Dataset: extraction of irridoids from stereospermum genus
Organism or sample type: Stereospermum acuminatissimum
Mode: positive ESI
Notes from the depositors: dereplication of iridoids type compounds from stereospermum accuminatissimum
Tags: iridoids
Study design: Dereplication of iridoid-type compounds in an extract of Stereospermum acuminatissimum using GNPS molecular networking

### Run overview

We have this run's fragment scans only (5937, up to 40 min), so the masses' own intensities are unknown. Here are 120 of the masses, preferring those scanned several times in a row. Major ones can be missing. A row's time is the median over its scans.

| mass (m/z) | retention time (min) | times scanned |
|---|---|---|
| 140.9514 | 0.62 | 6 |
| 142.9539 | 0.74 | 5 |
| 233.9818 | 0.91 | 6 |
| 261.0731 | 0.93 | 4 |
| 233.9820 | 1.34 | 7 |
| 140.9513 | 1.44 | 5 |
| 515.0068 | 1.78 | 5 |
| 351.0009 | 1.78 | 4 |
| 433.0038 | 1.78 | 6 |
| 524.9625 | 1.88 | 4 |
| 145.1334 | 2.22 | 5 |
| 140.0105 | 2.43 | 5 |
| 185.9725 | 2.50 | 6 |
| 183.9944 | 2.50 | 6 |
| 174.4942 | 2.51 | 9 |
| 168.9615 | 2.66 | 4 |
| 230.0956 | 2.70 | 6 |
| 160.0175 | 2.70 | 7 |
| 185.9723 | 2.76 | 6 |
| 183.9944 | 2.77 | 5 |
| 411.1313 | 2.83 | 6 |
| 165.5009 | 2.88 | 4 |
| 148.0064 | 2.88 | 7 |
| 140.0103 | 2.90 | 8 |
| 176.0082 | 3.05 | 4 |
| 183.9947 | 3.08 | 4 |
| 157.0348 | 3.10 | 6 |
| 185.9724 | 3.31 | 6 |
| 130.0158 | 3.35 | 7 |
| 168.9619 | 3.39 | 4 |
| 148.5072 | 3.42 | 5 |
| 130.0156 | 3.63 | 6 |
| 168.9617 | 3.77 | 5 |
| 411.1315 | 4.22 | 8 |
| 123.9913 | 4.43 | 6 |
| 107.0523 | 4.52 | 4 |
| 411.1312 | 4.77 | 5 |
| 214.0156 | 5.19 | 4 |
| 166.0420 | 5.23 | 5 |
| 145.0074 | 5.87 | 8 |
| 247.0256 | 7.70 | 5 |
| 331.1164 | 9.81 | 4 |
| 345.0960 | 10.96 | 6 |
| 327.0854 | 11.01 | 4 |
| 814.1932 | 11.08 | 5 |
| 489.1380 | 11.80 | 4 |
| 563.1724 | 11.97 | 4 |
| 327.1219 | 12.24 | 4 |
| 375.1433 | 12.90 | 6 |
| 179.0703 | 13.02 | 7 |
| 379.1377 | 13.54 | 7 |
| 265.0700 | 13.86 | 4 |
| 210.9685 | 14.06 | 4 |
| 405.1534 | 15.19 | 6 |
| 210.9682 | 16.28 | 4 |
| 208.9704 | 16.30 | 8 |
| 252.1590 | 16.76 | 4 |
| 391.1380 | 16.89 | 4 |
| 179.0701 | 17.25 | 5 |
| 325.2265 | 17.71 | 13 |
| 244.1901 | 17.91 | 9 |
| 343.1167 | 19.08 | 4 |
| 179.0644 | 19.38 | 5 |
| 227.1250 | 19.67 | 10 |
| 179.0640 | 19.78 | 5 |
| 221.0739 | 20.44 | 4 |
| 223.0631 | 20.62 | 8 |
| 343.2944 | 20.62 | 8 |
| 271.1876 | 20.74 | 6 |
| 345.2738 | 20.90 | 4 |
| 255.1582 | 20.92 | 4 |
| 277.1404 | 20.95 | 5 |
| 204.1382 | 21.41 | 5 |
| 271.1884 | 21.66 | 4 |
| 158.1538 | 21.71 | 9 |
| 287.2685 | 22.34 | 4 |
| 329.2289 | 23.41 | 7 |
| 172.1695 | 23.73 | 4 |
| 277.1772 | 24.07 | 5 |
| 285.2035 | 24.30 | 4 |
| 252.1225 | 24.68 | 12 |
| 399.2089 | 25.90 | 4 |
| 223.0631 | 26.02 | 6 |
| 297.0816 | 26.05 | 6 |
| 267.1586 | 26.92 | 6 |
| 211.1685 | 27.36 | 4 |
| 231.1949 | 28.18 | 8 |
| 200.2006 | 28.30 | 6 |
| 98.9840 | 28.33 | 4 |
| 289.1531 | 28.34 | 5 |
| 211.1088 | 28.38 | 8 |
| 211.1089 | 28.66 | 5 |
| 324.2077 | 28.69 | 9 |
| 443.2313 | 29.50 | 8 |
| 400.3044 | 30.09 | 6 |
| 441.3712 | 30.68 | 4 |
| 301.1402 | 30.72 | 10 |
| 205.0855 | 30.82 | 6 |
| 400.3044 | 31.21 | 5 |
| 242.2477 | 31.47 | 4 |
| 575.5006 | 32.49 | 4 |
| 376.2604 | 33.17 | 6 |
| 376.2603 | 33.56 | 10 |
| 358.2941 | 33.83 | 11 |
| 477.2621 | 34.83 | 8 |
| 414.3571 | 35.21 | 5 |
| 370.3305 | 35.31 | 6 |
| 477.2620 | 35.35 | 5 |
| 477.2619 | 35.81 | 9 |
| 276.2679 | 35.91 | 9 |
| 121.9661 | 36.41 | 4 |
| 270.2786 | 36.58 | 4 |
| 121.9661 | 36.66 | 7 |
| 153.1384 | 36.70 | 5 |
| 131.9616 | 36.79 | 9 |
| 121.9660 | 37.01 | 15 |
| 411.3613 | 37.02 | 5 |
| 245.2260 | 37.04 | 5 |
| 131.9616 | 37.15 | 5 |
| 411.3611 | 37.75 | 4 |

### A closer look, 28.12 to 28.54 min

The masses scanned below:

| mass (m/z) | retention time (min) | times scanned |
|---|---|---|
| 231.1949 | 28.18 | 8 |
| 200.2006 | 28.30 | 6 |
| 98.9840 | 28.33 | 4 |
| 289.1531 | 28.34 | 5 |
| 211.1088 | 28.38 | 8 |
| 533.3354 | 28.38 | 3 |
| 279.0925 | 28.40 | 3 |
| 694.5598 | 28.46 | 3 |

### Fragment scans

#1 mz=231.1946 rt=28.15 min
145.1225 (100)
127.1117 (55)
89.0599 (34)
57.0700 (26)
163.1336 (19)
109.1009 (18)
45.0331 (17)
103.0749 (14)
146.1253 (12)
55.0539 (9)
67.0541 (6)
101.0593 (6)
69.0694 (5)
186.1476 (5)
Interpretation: Likely formula C13H26O3 ([M+H]+, ion C13H27O3+). Class: Fatty Acyls.
Peak formulas, by exact mass: 163.1336: C8H19O3+ (C5H8 lost) | 145.1225: C8H17O2+ (C5H10O lost) | 127.1117: C8H15O+ | 109.1009: C8H13+ | 103.0749: C5H11O2+ | 101.0593: C5H9O2+ | 69.0694: C5H9+ | 67.0541: C5H7+ | 57.0700: C4H9+ | 55.0539: C4H7+ | 45.0331: C2H5O+

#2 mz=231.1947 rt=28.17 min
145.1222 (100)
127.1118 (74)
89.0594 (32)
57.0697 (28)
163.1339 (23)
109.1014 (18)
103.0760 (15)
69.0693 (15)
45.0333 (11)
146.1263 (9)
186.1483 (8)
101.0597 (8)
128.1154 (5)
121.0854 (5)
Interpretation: Likely formula C13H26O3 ([M+H]+, ion C13H27O3+). Class: Fatty Acyls.
Peak formulas, by exact mass: 163.1339: C8H19O3+ (C5H8 lost) | 145.1222: C8H17O2+ (C5H10O lost) | 127.1118: C8H15O+ | 121.0854: C5H13O3+ | 109.1014: C8H13+ | 103.0760: C5H11O2+ | 101.0597: C5H9O2+ | 69.0693: C5H9+ | 57.0697: C4H9+ | 45.0333: C2H5O+

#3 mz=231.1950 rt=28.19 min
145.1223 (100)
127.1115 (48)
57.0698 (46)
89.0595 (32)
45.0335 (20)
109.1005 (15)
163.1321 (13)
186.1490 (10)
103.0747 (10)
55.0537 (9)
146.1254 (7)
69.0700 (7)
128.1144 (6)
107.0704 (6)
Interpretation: Likely formula C13H26O3 ([M+H]+, ion C13H27O3+). Class: Fatty Acyls.
Peak formulas, by exact mass: 163.1321: C8H19O3+ (C5H8 lost) | 145.1223: C8H17O2+ (C5H10O lost) | 127.1115: C8H15O+ | 109.1005: C8H13+ | 107.0704: C4H11O3+ | 103.0747: C5H11O2+ | 69.0700: C5H9+ | 57.0698: C4H9+ | 55.0537: C4H7+ | 45.0335: C2H5O+

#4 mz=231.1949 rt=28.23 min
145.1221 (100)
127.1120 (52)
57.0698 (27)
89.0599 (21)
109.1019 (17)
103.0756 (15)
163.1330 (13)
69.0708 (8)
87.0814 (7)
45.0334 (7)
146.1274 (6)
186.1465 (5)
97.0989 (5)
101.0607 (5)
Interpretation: Likely formula C13H26O3 ([M+H]+, ion C13H27O3+). Class: Fatty Acyls.
Peak formulas, by exact mass: 163.1330: C8H19O3+ (C5H8 lost) | 145.1221: C8H17O2+ (C5H10O lost) | 127.1120: C8H15O+ | 109.1019: C8H13+ | 103.0756: C5H11O2+ | 87.0814: C5H11O+ | 69.0708: C5H9+ | 57.0698: C4H9+ | 45.0334: C2H5O+

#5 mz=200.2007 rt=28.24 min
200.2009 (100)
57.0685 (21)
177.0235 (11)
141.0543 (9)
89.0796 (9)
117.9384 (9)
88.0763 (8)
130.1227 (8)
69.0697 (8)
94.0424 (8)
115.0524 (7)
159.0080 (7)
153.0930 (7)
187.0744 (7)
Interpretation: Composition C12H26NO+; not identified further. This scan alone may not settle the call.

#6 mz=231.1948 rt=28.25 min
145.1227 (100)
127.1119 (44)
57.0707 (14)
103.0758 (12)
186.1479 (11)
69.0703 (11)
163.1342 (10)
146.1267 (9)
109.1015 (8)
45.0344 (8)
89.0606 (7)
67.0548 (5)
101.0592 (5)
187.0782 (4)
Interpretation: Composition C13H27O3+; not identified further. This scan alone may not settle the call.
Possible structures for C13H26O3 [M+H]+ (probability): 5-hydroxypentyl octanoate, CCCCCCCC(=O)OCCCCCO (24%) | [(2R,4S)-4-hydroxypentan-2-yl] octanoate, CCCCCCCC(=O)OC(C)CC(C)O (5%) | 2-propoxyethyl octanoate, CCCCCCCC(=O)OCCOCCC (3%) | something else (68%)
Peak formulas, by exact mass: 145.1227: C8H17O2+ (C5H10O lost) | 127.1119: C8H15O+ | 109.1015: C8H13+ | 103.0758: C5H11O2+ | 101.0592: C5H9O2+ | 69.0703: C5H9+ | 67.0548: C5H7+ | 57.0707: C4H9+ | 45.0344: C2H5O+

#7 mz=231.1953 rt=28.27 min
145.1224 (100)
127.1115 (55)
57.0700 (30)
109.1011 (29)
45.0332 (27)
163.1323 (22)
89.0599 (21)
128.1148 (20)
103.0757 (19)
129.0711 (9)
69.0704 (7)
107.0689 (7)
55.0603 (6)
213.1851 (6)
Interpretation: Likely formula C13H26O3 ([M+H]+, ion C13H27O3+). Class: Fatty Acyls.
Peak formulas, by exact mass: 213.1851: C13H25O2+ (H2O lost) | 163.1323: C8H19O3+ (C5H8 lost) | 145.1224: C8H17O2+ (C5H10O lost) | 127.1115: C8H15O+ | 109.1011: C8H13+ | 103.0757: C5H11O2+ | 69.0704: C5H9+ | 57.0700: C4H9+ | 45.0332: C2H5O+

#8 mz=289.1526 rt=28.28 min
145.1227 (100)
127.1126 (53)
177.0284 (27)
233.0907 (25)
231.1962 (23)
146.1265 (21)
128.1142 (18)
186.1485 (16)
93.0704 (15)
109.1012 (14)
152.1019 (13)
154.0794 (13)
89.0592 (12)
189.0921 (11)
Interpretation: Best ion formula, uncertain: C12H27NaO4P+. This scan alone may not settle the call.

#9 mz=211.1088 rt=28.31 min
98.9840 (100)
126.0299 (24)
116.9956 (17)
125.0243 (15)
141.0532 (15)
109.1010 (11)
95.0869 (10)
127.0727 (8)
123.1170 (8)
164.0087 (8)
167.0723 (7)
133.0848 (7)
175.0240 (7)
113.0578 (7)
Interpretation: Composition C8H20O4P+; not identified further. Class: Organic phosphoric acids and derivatives.
Possible structures for C8H19O4P [M+H]+ (probability): Di-n-butyl phosphate, CCCCOP(=O)(O)OCCCC (9%) | Octyl dihydrogen phosphate, CCCCCCCCOP(=O)(O)O (6%) | something else (85%)
Peak formulas, by exact mass: 109.1010: C8H13+ | 98.9840: H4O4P+

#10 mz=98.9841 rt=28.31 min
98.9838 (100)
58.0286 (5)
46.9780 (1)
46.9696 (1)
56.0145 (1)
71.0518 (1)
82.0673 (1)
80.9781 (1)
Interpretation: Best ion formula, uncertain: H4O4P+. May be an in-source fragment.

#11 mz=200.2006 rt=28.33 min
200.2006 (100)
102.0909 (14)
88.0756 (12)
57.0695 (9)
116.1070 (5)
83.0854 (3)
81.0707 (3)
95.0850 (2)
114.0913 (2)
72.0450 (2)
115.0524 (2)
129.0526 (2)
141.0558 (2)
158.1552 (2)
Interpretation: Likely formula C12H25NO ([M+H]+, ion C12H26NO+).
Possible structures for C12H25NO [M+H]+ (probability): Dodecanamide, CCCCCCCCCCCC(N)=O (46%) | N,N-Dimethyldecanamide, CCCCCCCCCC(=O)N(C)C (4%) | something else (50%)
Peak formulas, by exact mass: 200.2006: C12H26NO+ (precursor) | 116.1070: C6H14NO+ (C6H12 lost) | 114.0913: C6H12NO+ (C6H14 lost) | 102.0909: C5H12NO+ (C7H14 lost) | 95.0850: C7H11+ | 88.0756: C4H10NO+ | 83.0854: C6H11+ | 81.0707: C6H9+ | 72.0450: C3H6NO+ | 57.0695: C4H9+

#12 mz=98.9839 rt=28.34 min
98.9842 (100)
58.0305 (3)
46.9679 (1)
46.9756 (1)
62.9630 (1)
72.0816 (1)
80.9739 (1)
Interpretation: Best ion formula, uncertain: H4O4P+. May be an in-source fragment.

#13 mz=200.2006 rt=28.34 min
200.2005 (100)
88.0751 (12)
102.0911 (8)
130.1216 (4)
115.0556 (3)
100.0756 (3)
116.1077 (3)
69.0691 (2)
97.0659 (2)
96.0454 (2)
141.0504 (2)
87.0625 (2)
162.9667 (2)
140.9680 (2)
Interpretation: Likely formula C12H25NO ([M+H]+, ion C12H26NO+).

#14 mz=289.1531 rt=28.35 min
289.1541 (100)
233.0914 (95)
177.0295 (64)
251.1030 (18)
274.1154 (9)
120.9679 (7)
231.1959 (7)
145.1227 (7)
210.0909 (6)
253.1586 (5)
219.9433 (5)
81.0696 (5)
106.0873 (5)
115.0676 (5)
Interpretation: Tentatively Triisobutyl phosphate, CC(C)COP(=O)(OCC(C)C)OCC(C)C (C12H27O4P, [M+Na]+). Class: Organic phosphoric acids and derivatives.
Possible structures for C12H27O4P [M+Na]+ (probability): Triisobutyl phosphate, CC(C)COP(=O)(OCC(C)C)OCC(C)C (54%) | butan-2-yl bis(2-methylpropyl) phosphate, CCC(C)OP(=O)(OCC(C)C)OCC(C)C (4%) | something else (42%)
Peak formulas, by exact mass: 289.1541: C12H27NaO4P+ (precursor) | 233.0914: C8H19NaO4P+ (C4H8 lost) | 177.0295: C4H11NaO4P+ | 81.0696: C6H9+

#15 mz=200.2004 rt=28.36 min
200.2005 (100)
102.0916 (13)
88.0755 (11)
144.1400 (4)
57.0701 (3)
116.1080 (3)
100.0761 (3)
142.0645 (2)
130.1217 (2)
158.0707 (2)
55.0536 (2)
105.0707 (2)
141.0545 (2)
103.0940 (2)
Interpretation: Likely formula C12H25NO ([M+H]+, ion C12H26NO+).
Possible structures for C12H25NO [M+H]+ (probability): Dodecanamide, CCCCCCCCCCCC(N)=O (46%) | something else (54%)
Peak formulas, by exact mass: 200.2005: C12H26NO+ (precursor) | 130.1217: C7H16NO+ (C5H10 lost) | 116.1080: C6H14NO+ (C6H12 lost) | 102.0916: C5H12NO+ (C7H14 lost) | 100.0761: C5H10NO+ | 88.0755: C4H10NO+ | 57.0701: C4H9+ | 55.0536: C4H7+

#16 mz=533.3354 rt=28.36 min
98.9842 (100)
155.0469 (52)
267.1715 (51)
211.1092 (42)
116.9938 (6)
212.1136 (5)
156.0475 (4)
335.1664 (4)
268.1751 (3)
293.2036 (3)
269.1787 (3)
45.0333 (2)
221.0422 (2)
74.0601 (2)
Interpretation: Comes out with scan 14, and the two masses fit one molecule, C12H27O4P, as [M+Na]+ there and [2M+H]+ here. The ion is then C24H55O8P2+.
Peak formulas, by exact mass: 267.1715: C12H28O4P+ | 211.1092: C8H20O4P+ | 155.0469: C4H12O4P+ | 98.9842: H4O4P+

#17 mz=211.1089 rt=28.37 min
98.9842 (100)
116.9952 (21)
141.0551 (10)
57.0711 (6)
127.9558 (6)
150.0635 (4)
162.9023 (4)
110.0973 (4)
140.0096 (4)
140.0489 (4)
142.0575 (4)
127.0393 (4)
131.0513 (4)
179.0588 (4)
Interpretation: Tentatively Di-n-butyl phosphate, CCCCOP(=O)(O)OCCCC (C8H19O4P, [M+H]+). Class: Organic phosphoric acids and derivatives.
Possible structures for C8H19O4P [M+H]+ (probability): Di-n-butyl phosphate, CCCCOP(=O)(O)OCCCC (57%) | Octyl dihydrogen phosphate, CCCCCCCCOP(=O)(O)O (4%) | something else (39%)
Peak formulas, by exact mass: 98.9842: H4O4P+

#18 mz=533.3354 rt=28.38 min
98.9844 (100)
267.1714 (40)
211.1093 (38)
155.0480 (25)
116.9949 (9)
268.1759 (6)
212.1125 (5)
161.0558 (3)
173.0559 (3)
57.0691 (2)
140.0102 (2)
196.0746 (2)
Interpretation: Appears at about the same time as scan 14, and together they fit one molecule, C12H27O4P, as [M+Na]+ there and [2M+H]+ here. [2M+H]+ of C12H27O4P; a weak lead is Triisobutyl phosphate, CC(C)COP(=O)(OCC(C)C)OCC(C)C or something close to it. Another ion of the same compound would help confirm this.
Peak formulas, by exact mass: 267.1714: C12H28O4P+ | 211.1093: C8H20O4P+ | 98.9844: H4O4P+

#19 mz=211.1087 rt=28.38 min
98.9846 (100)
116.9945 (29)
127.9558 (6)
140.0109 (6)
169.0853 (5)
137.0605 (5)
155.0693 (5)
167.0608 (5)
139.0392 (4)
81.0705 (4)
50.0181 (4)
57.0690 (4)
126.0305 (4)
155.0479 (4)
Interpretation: Tentatively Di-n-butyl phosphate, CCCCOP(=O)(O)OCCCC (C8H19O4P, [M+H]+). Class: Organic phosphoric acids and derivatives.
Possible structures for C8H19O4P [M+H]+ (probability): Di-n-butyl phosphate, CCCCOP(=O)(O)OCCCC (62%) | Octyl dihydrogen phosphate, CCCCCCCCOP(=O)(O)O (4%) | something else (34%)
Peak formulas, by exact mass: 98.9846: H4O4P+ | 81.0705: C6H9+

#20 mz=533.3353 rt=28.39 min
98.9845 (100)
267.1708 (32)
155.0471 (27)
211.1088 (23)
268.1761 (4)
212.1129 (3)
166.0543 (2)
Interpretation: Appears at about the same time as scan 14, and together they fit one molecule, C12H27O4P, as [M+Na]+ there and [2M+H]+ here. So this ion is probably C24H55O8P2+.
Peak formulas, by exact mass: 211.1088: C8H20O4P+ | 155.0471: C4H12O4P+ | 98.9845: H4O4P+

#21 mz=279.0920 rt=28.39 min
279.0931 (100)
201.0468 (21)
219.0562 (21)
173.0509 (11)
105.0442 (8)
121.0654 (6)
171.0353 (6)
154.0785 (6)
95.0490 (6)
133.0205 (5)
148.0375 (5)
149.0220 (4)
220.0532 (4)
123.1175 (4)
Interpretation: Best ion formula, uncertain: C18H16OP+.

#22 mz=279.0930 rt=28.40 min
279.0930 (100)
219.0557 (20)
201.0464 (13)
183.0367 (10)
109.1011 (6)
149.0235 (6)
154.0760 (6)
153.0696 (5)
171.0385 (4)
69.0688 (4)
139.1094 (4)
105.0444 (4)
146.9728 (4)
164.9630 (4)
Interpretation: Best ion formula, uncertain: C18H16OP+.

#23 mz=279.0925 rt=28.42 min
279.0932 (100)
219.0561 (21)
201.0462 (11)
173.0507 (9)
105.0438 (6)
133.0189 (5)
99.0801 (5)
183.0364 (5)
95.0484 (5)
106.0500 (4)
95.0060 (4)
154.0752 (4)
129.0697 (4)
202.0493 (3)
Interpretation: Best ion formula, uncertain: C18H16OP+.

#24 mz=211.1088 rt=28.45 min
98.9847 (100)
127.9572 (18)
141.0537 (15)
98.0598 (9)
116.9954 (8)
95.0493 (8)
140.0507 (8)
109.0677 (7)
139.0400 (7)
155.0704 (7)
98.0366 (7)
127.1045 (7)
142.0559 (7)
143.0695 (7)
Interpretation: Likely formula C8H19O4P ([M+H]+, ion C8H20O4P+). Class: Organic phosphoric acids and derivatives.
Possible structures for C8H19O4P [M+H]+ (probability): Di-n-butyl phosphate, CCCCOP(=O)(O)OCCCC (9%) | Octyl dihydrogen phosphate, CCCCCCCCOP(=O)(O)O (6%) | something else (85%)
Peak formulas, by exact mass: 98.9847: H4O4P+ | 95.0493: C6H7O+

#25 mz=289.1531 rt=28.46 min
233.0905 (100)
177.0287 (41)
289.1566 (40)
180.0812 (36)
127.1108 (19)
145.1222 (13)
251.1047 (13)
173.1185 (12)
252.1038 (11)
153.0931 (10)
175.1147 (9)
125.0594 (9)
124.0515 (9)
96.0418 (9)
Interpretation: [M+Na]+ of C12H27O4P; a weak lead is Triisobutyl phosphate, CC(C)COP(=O)(OCC(C)C)OCC(C)C or something close to it.
Possible structures for C12H27O4P [M+Na]+ (probability): Triisobutyl phosphate, CC(C)COP(=O)(OCC(C)C)OCC(C)C (34%) | something else (66%)
Peak formulas, by exact mass: 289.1566: C12H27NaO4P+ (precursor) | 233.0905: C8H19NaO4P+ (C4H8 lost) | 177.0287: C4H11NaO4P+ | 127.1108: C8H15O+

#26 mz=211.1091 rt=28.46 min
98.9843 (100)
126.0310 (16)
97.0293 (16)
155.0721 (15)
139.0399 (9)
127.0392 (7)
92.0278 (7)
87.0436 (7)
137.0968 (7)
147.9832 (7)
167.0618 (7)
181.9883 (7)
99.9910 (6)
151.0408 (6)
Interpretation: Best ion formula, uncertain: C8H20O4P+. Class: Organic phosphoric acids and derivatives.
Possible structures for C8H19O4P [M+H]+ (probability): Di-n-butyl phosphate, CCCCOP(=O)(O)OCCCC (32%) | something else (68%)
Peak formulas, by exact mass: 98.9843: H4O4P+

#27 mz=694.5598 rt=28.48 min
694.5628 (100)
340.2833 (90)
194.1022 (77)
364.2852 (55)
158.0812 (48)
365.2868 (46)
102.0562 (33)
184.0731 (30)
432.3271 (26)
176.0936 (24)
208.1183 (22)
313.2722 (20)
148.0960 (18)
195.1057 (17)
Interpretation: Small ions: 158.0812 C7H12NO3+.

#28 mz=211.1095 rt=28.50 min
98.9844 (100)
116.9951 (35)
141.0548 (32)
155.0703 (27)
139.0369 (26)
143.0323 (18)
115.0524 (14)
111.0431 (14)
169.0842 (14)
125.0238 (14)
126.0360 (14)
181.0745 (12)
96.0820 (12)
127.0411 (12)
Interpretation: Best ion formula, uncertain: C8H20O4P+. This scan alone may not settle the call.

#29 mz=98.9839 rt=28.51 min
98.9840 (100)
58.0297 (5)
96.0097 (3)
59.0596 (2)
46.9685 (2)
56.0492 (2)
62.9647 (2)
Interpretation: Best ion formula, uncertain: H4O4P+. May be an in-source fragment.

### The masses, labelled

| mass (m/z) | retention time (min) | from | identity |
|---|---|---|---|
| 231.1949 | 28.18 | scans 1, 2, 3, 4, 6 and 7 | probably C13H26O3 [M+H]+ |
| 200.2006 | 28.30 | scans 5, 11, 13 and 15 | probably C12H25NO [M+H]+ |
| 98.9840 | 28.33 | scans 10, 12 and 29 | tentatively H4O4P+ |
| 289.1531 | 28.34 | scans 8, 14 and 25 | tentatively Triisobutyl phosphate, C12H27O4P [M+Na]+, usually a lab contaminant |
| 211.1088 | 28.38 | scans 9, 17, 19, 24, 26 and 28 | tentatively Di-n-butyl phosphate, C8H19O4P [M+H]+, usually a lab contaminant |
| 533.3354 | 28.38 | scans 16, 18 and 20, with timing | probably [2M+H]+ of the molecule that gives 289.1531 (tentatively Triisobutyl phosphate), usually a lab contaminant |
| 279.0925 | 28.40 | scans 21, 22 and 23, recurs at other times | tentatively C18H16OP+ (perhaps background, or a peak's tail) |
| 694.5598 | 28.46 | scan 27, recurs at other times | unlabelled (perhaps background, or a peak's tail) |

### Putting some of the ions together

- At 28.34 min, 2 masses probably come from one molecule, tentatively Triisobutyl phosphate (C12H27O4P), usually a lab contaminant: 289.1531 [M+Na]+ and 533.3354 [2M+H]+.